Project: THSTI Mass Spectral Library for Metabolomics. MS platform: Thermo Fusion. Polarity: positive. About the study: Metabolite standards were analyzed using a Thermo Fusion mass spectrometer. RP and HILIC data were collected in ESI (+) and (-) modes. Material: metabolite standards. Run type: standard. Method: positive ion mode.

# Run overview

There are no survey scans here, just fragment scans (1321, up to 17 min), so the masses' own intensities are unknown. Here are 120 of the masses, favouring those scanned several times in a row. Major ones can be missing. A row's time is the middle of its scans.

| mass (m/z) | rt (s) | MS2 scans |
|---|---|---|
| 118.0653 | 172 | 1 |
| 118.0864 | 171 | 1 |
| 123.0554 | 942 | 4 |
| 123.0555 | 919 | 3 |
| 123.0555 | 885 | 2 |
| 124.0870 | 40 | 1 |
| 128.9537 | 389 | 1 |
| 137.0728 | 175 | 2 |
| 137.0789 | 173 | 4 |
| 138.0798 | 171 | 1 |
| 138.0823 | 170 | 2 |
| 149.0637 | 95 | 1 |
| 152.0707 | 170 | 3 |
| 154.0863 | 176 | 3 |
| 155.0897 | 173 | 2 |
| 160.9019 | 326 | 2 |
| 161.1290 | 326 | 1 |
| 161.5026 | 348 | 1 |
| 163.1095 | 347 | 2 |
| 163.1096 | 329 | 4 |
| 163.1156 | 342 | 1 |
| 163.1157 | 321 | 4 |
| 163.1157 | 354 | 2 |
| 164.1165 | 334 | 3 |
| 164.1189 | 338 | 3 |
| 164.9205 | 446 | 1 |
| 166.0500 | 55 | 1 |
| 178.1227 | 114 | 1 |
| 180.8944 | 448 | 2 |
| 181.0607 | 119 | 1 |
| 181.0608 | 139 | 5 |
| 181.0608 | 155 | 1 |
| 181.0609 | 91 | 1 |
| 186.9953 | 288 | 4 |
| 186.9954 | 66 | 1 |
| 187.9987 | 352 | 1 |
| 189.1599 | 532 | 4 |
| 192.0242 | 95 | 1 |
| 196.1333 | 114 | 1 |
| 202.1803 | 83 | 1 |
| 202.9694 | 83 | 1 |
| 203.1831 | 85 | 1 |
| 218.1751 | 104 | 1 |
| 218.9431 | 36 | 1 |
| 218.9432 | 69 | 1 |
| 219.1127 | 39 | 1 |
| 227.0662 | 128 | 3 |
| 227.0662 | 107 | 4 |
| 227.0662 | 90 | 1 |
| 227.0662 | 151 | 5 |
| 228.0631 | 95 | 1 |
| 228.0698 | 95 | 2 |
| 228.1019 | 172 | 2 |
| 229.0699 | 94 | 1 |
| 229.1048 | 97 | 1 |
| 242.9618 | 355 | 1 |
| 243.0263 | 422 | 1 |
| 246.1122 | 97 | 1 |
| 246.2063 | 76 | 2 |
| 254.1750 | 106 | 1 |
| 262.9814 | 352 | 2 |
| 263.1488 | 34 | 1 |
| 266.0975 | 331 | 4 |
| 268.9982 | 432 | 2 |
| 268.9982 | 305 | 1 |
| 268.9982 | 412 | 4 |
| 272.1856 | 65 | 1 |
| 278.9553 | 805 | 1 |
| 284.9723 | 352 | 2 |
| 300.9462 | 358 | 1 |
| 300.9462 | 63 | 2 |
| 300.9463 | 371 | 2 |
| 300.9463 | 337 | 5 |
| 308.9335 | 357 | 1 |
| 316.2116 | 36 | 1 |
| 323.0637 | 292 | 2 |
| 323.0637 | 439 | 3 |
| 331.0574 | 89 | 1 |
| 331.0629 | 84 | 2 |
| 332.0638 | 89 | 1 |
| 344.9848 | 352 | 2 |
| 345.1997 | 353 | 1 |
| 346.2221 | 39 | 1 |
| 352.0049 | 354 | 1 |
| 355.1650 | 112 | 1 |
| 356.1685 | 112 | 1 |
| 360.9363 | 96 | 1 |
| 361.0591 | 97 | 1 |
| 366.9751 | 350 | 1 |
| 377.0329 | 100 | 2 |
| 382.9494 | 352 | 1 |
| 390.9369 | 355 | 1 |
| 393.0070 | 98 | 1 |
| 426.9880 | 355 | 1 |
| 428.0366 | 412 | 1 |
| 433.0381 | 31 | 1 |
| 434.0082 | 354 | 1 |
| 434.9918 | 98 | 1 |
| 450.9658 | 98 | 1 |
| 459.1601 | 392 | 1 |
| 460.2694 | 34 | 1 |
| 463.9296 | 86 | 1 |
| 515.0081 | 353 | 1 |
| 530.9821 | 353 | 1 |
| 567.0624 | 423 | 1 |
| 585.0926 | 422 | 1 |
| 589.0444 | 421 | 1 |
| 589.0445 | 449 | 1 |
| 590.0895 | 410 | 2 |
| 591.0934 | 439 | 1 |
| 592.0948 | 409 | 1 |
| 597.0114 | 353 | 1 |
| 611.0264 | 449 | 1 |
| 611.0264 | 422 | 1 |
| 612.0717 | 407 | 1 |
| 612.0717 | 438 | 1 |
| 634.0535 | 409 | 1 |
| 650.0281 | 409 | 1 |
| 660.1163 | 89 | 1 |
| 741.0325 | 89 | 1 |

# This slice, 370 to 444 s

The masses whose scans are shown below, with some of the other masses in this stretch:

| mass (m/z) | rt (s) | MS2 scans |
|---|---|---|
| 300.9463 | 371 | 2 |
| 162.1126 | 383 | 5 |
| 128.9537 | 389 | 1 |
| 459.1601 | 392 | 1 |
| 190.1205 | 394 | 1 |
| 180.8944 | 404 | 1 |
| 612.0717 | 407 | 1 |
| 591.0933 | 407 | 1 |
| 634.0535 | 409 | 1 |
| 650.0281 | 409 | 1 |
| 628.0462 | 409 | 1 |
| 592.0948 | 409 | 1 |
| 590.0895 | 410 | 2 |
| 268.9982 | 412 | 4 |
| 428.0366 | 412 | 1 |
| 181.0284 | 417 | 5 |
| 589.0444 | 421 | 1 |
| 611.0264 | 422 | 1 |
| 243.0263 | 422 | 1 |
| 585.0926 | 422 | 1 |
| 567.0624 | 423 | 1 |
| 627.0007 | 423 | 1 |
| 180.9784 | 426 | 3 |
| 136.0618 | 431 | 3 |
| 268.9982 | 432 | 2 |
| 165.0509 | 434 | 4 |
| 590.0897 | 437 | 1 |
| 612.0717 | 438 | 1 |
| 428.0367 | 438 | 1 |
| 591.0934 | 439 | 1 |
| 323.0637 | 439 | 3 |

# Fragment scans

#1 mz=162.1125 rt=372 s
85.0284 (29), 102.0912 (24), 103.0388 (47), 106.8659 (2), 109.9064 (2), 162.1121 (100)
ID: Ion formula C7H16NO3+; adduct and structure open. Confidence 1.00. Class: Organonitrogen compounds.
Assigned peaks: 85.0284: C4H5O2+ | 102.0912: C5H12NO+ loss of C2H4O2 | 103.0388: C4H7O3+ loss of C3H9N | 162.1121: C7H16NO3+ precursor

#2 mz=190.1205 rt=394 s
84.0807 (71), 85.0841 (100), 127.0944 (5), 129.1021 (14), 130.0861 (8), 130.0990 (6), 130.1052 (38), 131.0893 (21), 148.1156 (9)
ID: Fragments with one fitting formula: 84.0807 C5H10N+. Commonly read as 84.0807 (lysine or pipecolate immonium), though other structures fit. Formula: undetermined. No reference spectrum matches.

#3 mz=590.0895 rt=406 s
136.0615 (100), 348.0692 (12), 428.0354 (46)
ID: Neutral formula C16H25N5O15P2 ([M+H]+); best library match Adp-glucose, SMILES Nc1ncnc2c1ncn2C1OC(COP(=O)(O)OP(=O)(O)OC2OC(CO)C(O)C(O)C2O)C(O)C1O. Isomers are not excluded. Belongs to Purine nucleotides.
Assigned peaks: 136.0615: C5H6N5+

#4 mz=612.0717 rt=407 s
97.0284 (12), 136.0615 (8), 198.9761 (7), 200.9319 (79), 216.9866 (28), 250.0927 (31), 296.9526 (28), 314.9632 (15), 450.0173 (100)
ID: Elutes with scan 3, and together they fit one molecule, C16H25N5O15P2, as [M+H]+ there and [M+Na]+ here. Putatively Adp-glucose (C16H25N5O15P2, [M+Na]+): C1(O)C(OP(=O)(O)OP(=O)(O)OCC2OC(n3cnc4c(N)ncnc43)C(O)C2O)OC(CO)C(O)C1O A positional isomer or stereoisomer could give the same spectrum. Belongs to Purine nucleotides.
Assigned peaks: 97.0284: C5H5O2+ | 136.0615: C5H6N5+ | 198.9761: C5H5NaO5P+ | 216.9866: C5H7NaO6P+ | 296.9526: C5H8NaO9P2+ | 314.9632: C5H10NaO10P2+

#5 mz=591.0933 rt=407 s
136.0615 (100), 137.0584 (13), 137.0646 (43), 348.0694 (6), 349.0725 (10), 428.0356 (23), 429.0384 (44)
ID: Likely Adp-glucose, Nc1ncnc2c1ncn2C1OC(COP(=O)(O)OP(=O)(O)OC2OC(CO)C(O)C(O)C2O)C(O)C1O or a close isomer (C16H25N5O15P2, [M+H]+). What was isolated is the M+1 isotope of that ion. Confidence 0.83.

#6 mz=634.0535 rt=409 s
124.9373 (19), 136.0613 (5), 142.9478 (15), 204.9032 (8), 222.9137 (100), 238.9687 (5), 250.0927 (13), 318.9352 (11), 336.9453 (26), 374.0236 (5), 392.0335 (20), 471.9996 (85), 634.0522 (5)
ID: Comes out with scan 3, and together they fit one molecule, C16H25N5O15P2, as [M+H]+ there and [M+2Na-H]+ here. Going by this scan only: Likely inorganic or metal-containing ion. Confidence 0.80.

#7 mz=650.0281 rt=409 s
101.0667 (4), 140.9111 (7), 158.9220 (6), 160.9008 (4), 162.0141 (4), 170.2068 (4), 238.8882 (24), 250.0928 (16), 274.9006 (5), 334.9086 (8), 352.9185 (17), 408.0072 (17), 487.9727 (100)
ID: Ion formula probably C16H24KN5NaO15P2+. Another ion of the same compound would help confirm this. Confidence 0.74.
Assigned peaks: 162.0141: C3H4N3O5+

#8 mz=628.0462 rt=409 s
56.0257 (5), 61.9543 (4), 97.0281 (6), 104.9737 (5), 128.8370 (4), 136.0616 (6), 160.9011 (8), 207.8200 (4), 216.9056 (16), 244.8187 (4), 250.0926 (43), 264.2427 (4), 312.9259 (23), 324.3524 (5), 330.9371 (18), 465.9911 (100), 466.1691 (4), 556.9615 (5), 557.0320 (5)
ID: Appears at about the same time as scan 3, and the two masses fit one molecule, C16H25N5O15P2, as [M+H]+ there and [M+K]+ here. [M+K]+ of C16H25N5O15P2; a weak lead is Adp-glucose, Nc1ncnc2c1ncn2C1OC(COP(=O)(O)OP(=O)(O)OC2OC(CO)C(O)C(O)C2O)C(O)C1O or something close to it. Confidence 0.60.
Assigned peaks: 97.0281: C5H5O2+ | 136.0616: C5H6N5+ | 330.9371: C5H10KO10P2+
Chance of each structure for C16H25N5O15P2 [M+K]+: Adp-glucose, Nc1ncnc2c1ncn2C1OC(COP(=O)(O)OP(=O)(O)OC2OC(CO)C(O)C(O)C2O)C(O)C1O 0.39 | not listed 0.61

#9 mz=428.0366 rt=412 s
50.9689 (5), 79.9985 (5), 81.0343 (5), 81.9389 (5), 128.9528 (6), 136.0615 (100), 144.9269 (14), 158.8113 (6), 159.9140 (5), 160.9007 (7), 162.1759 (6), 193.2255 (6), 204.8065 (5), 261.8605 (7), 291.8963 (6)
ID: [M+H]+ of C10H15N5O10P2; a weak lead is Adenosine 3',5'-diphosphate, Nc1ncnc2c1ncn2C1OC(COP(=O)(O)O)C(OP(=O)(O)O)C1O or something close to it. Confidence 0.60. Class: Purine nucleotides.
Assigned peaks: 81.0343: C5H5O+ | 136.0615: C5H6N5+
Chance of each structure for C10H15N5O10P2 [M+H]+: Adenosine 3',5'-diphosphate, Nc1ncnc2c1ncn2C1OC(COP(=O)(O)O)C(OP(=O)(O)O)C1O 0.22 | adenosine-2'-5'-diphosphate, Nc1ncnc2c1ncn2C1OC(COP(=O)(O)O)C(O)C1OP(=O)(O)O 0.06 | Adenosine 5'-diphosphate, Nc1ncnc2c1ncn2C1OC(COP(=O)(O)OP(=O)(O)O)C(O)C1O 0.04 | not listed 0.68

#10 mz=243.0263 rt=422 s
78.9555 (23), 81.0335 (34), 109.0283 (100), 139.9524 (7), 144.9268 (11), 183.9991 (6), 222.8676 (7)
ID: Ion formula probably C6H12O8P+. Confidence 0.68.
Assigned peaks: 81.0335: C5H5O+ | 109.0283: C6H5O2+
Chance of each structure for C6H11O8P [M+H]+: Inositol cyclic phosphate, O=P1(O)OC2C(O)C(O)C(O)C(O)C2O1 0.28 | O=CC1OC(COP(=O)(O)O)C(O)C1O 0.06 | not listed 0.66

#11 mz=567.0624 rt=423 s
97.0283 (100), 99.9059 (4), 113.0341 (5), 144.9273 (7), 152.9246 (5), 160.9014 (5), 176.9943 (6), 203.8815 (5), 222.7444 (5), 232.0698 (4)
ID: [M+H]+ of C15H24N2O17P2; a weak lead is Uridine diphosphate glucose, O=c1nc(O)ccn1C1OC(COP(=O)(O)OP(=O)(O)OC2OC(CO)C(O)C(O)C2O)C(O)C1O or something close to it. Confidence 0.56. Class: Pyrimidine nucleotides. Another ion of the same compound would help confirm this.
Assigned peaks: 97.0283: C5H5O2+ | 113.0341: C4H5N2O2+ | 176.9943: C5H6O5P+

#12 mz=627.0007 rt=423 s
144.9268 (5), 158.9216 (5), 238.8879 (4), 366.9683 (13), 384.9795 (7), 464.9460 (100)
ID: Ion formula C15H23KN2NaO17P2+; adduct and structure open. Another ion of the same compound would help confirm this.

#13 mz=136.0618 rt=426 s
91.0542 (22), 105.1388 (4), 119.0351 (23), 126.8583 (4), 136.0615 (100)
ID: Ion formula C5H6N5+; adduct and structure open.

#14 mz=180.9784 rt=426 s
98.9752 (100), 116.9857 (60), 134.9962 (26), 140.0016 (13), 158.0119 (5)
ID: Likely inorganic or metal-containing ion. Confidence 0.80.

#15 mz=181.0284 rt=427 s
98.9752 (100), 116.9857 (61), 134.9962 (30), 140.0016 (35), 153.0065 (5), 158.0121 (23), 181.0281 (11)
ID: Reads as calcium adduct ion (CaC6H9N2O2+). Confidence 0.89.

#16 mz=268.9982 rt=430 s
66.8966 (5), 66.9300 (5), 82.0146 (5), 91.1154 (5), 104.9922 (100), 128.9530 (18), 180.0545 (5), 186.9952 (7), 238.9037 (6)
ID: Reads as salt cluster ion (C6H9O6Na4+). Confidence 0.97.

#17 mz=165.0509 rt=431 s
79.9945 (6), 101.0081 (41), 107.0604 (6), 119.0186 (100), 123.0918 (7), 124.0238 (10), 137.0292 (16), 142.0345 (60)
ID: Reads as magnesium adduct ion (MgC6H9N2O2+). Confidence 0.65.

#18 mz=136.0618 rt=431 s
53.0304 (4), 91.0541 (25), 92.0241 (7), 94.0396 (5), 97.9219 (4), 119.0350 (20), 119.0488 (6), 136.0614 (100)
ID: Ion formula C5H6N5+; adduct and structure open.

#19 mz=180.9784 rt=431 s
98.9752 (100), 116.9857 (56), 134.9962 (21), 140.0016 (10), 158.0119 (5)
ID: Likely inorganic or metal-containing ion. Confidence 0.80.

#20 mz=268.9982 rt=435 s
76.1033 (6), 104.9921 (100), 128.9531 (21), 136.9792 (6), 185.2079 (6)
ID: Reads as salt cluster ion (C6H9O6Na4+). This scan alone may not settle the call. Confidence 0.95.

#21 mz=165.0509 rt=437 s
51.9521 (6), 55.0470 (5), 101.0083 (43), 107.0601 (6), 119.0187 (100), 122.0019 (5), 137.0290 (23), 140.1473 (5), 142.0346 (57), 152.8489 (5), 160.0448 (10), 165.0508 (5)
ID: Reads as magnesium adduct ion (MgC6H9N2O2+). Confidence 0.76.

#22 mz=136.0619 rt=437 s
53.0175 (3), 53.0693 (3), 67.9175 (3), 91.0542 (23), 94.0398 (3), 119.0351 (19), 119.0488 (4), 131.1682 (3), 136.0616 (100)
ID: Ion formula C5H6N5+; adduct and structure open. Possibly formed in the source.

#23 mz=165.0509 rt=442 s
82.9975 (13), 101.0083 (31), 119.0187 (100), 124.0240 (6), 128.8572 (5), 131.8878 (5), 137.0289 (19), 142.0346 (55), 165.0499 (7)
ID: Reads as magnesium adduct ion (MgC6H9N2O2+). Confidence 0.65.

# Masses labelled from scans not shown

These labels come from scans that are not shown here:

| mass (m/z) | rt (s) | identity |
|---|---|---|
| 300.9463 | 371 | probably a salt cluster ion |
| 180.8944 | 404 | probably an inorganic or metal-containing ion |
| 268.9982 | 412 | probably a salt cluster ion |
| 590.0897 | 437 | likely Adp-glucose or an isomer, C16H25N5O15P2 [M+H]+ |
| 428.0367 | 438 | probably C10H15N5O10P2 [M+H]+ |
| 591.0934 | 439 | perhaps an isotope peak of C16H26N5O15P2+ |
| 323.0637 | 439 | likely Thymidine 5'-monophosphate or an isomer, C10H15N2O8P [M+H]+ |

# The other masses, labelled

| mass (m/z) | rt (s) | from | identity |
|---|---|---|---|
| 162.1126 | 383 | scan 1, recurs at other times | C7H16NO3+ (perhaps background, or a peak's tail) |
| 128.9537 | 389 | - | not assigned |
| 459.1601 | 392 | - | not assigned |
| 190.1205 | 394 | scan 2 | not assigned |
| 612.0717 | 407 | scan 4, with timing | probably [M+Na]+ of the molecule that gives 590.0895 (putatively Adp-glucose or an isomer) |
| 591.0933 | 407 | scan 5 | perhaps an isotope peak of C16H26N5O15P2+ |
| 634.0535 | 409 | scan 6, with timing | probably [M+2Na-H]+ of the molecule that gives 590.0895 (putatively Adp-glucose or an isomer) |
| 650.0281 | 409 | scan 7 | tentatively C16H24KN5NaO15P2+ |
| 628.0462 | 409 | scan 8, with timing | probably [M+K]+ of the molecule that gives 590.0895 (putatively Adp-glucose or an isomer) |
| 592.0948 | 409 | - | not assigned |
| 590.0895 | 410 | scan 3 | putatively Adp-glucose or an isomer, C16H25N5O15P2 [M+H]+ |
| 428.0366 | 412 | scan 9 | tentatively Adenosine 3',5'-diphosphate or an isomer, C10H15N5O10P2 [M+H]+ |
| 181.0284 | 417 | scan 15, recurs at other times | probably a calcium adduct ion (perhaps background, or a peak's tail) |
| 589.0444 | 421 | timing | probably [M+Na]+ of the molecule that gives 567.0624 (tentatively Uridine diphosphate glucose or an isomer) |
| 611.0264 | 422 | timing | probably [M+2Na-H]+ of the molecule that gives 567.0624 (tentatively Uridine diphosphate glucose or an isomer) |
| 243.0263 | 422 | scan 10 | tentatively C6H12O8P+ |
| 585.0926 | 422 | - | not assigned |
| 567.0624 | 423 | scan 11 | tentatively Uridine diphosphate glucose or an isomer, C15H24N2O17P2 [M+H]+ |
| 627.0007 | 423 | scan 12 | probably C15H23KN2NaO17P2+ |
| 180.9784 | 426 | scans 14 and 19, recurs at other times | probably an inorganic or metal-containing ion (perhaps background, or a peak's tail) |
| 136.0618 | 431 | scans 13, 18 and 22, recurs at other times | probably C5H6N5+ (perhaps background, or a peak's tail) |
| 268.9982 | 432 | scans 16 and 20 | probably a salt cluster ion |
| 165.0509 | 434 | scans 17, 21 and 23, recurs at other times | probably a magnesium adduct ion (perhaps background, or a peak's tail) |
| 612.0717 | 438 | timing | probably [M+Na]+ of the molecule that gives 590.0897 (likely Adp-glucose or an isomer) |

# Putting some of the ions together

- At 410 s, 4 masses probably come from one molecule, putatively Adp-glucose or an isomer (C16H25N5O15P2): 590.0895 [M+H]+, 612.0717 [M+Na]+, 628.0462 [M+K]+ and 634.0535 [M+2Na-H]+.
- At 423 s, 3 masses probably come from one molecule, tentatively Uridine diphosphate glucose or an isomer (C15H24N2O17P2): 567.0624 [M+H]+, 589.0444 [M+Na]+ and 611.0264 [M+2Na-H]+.
- At 437 s, 2 masses probably come from one molecule, likely Adp-glucose or an isomer (C16H25N5O15P2): 590.0897 [M+H]+ and 612.0717 [M+Na]+.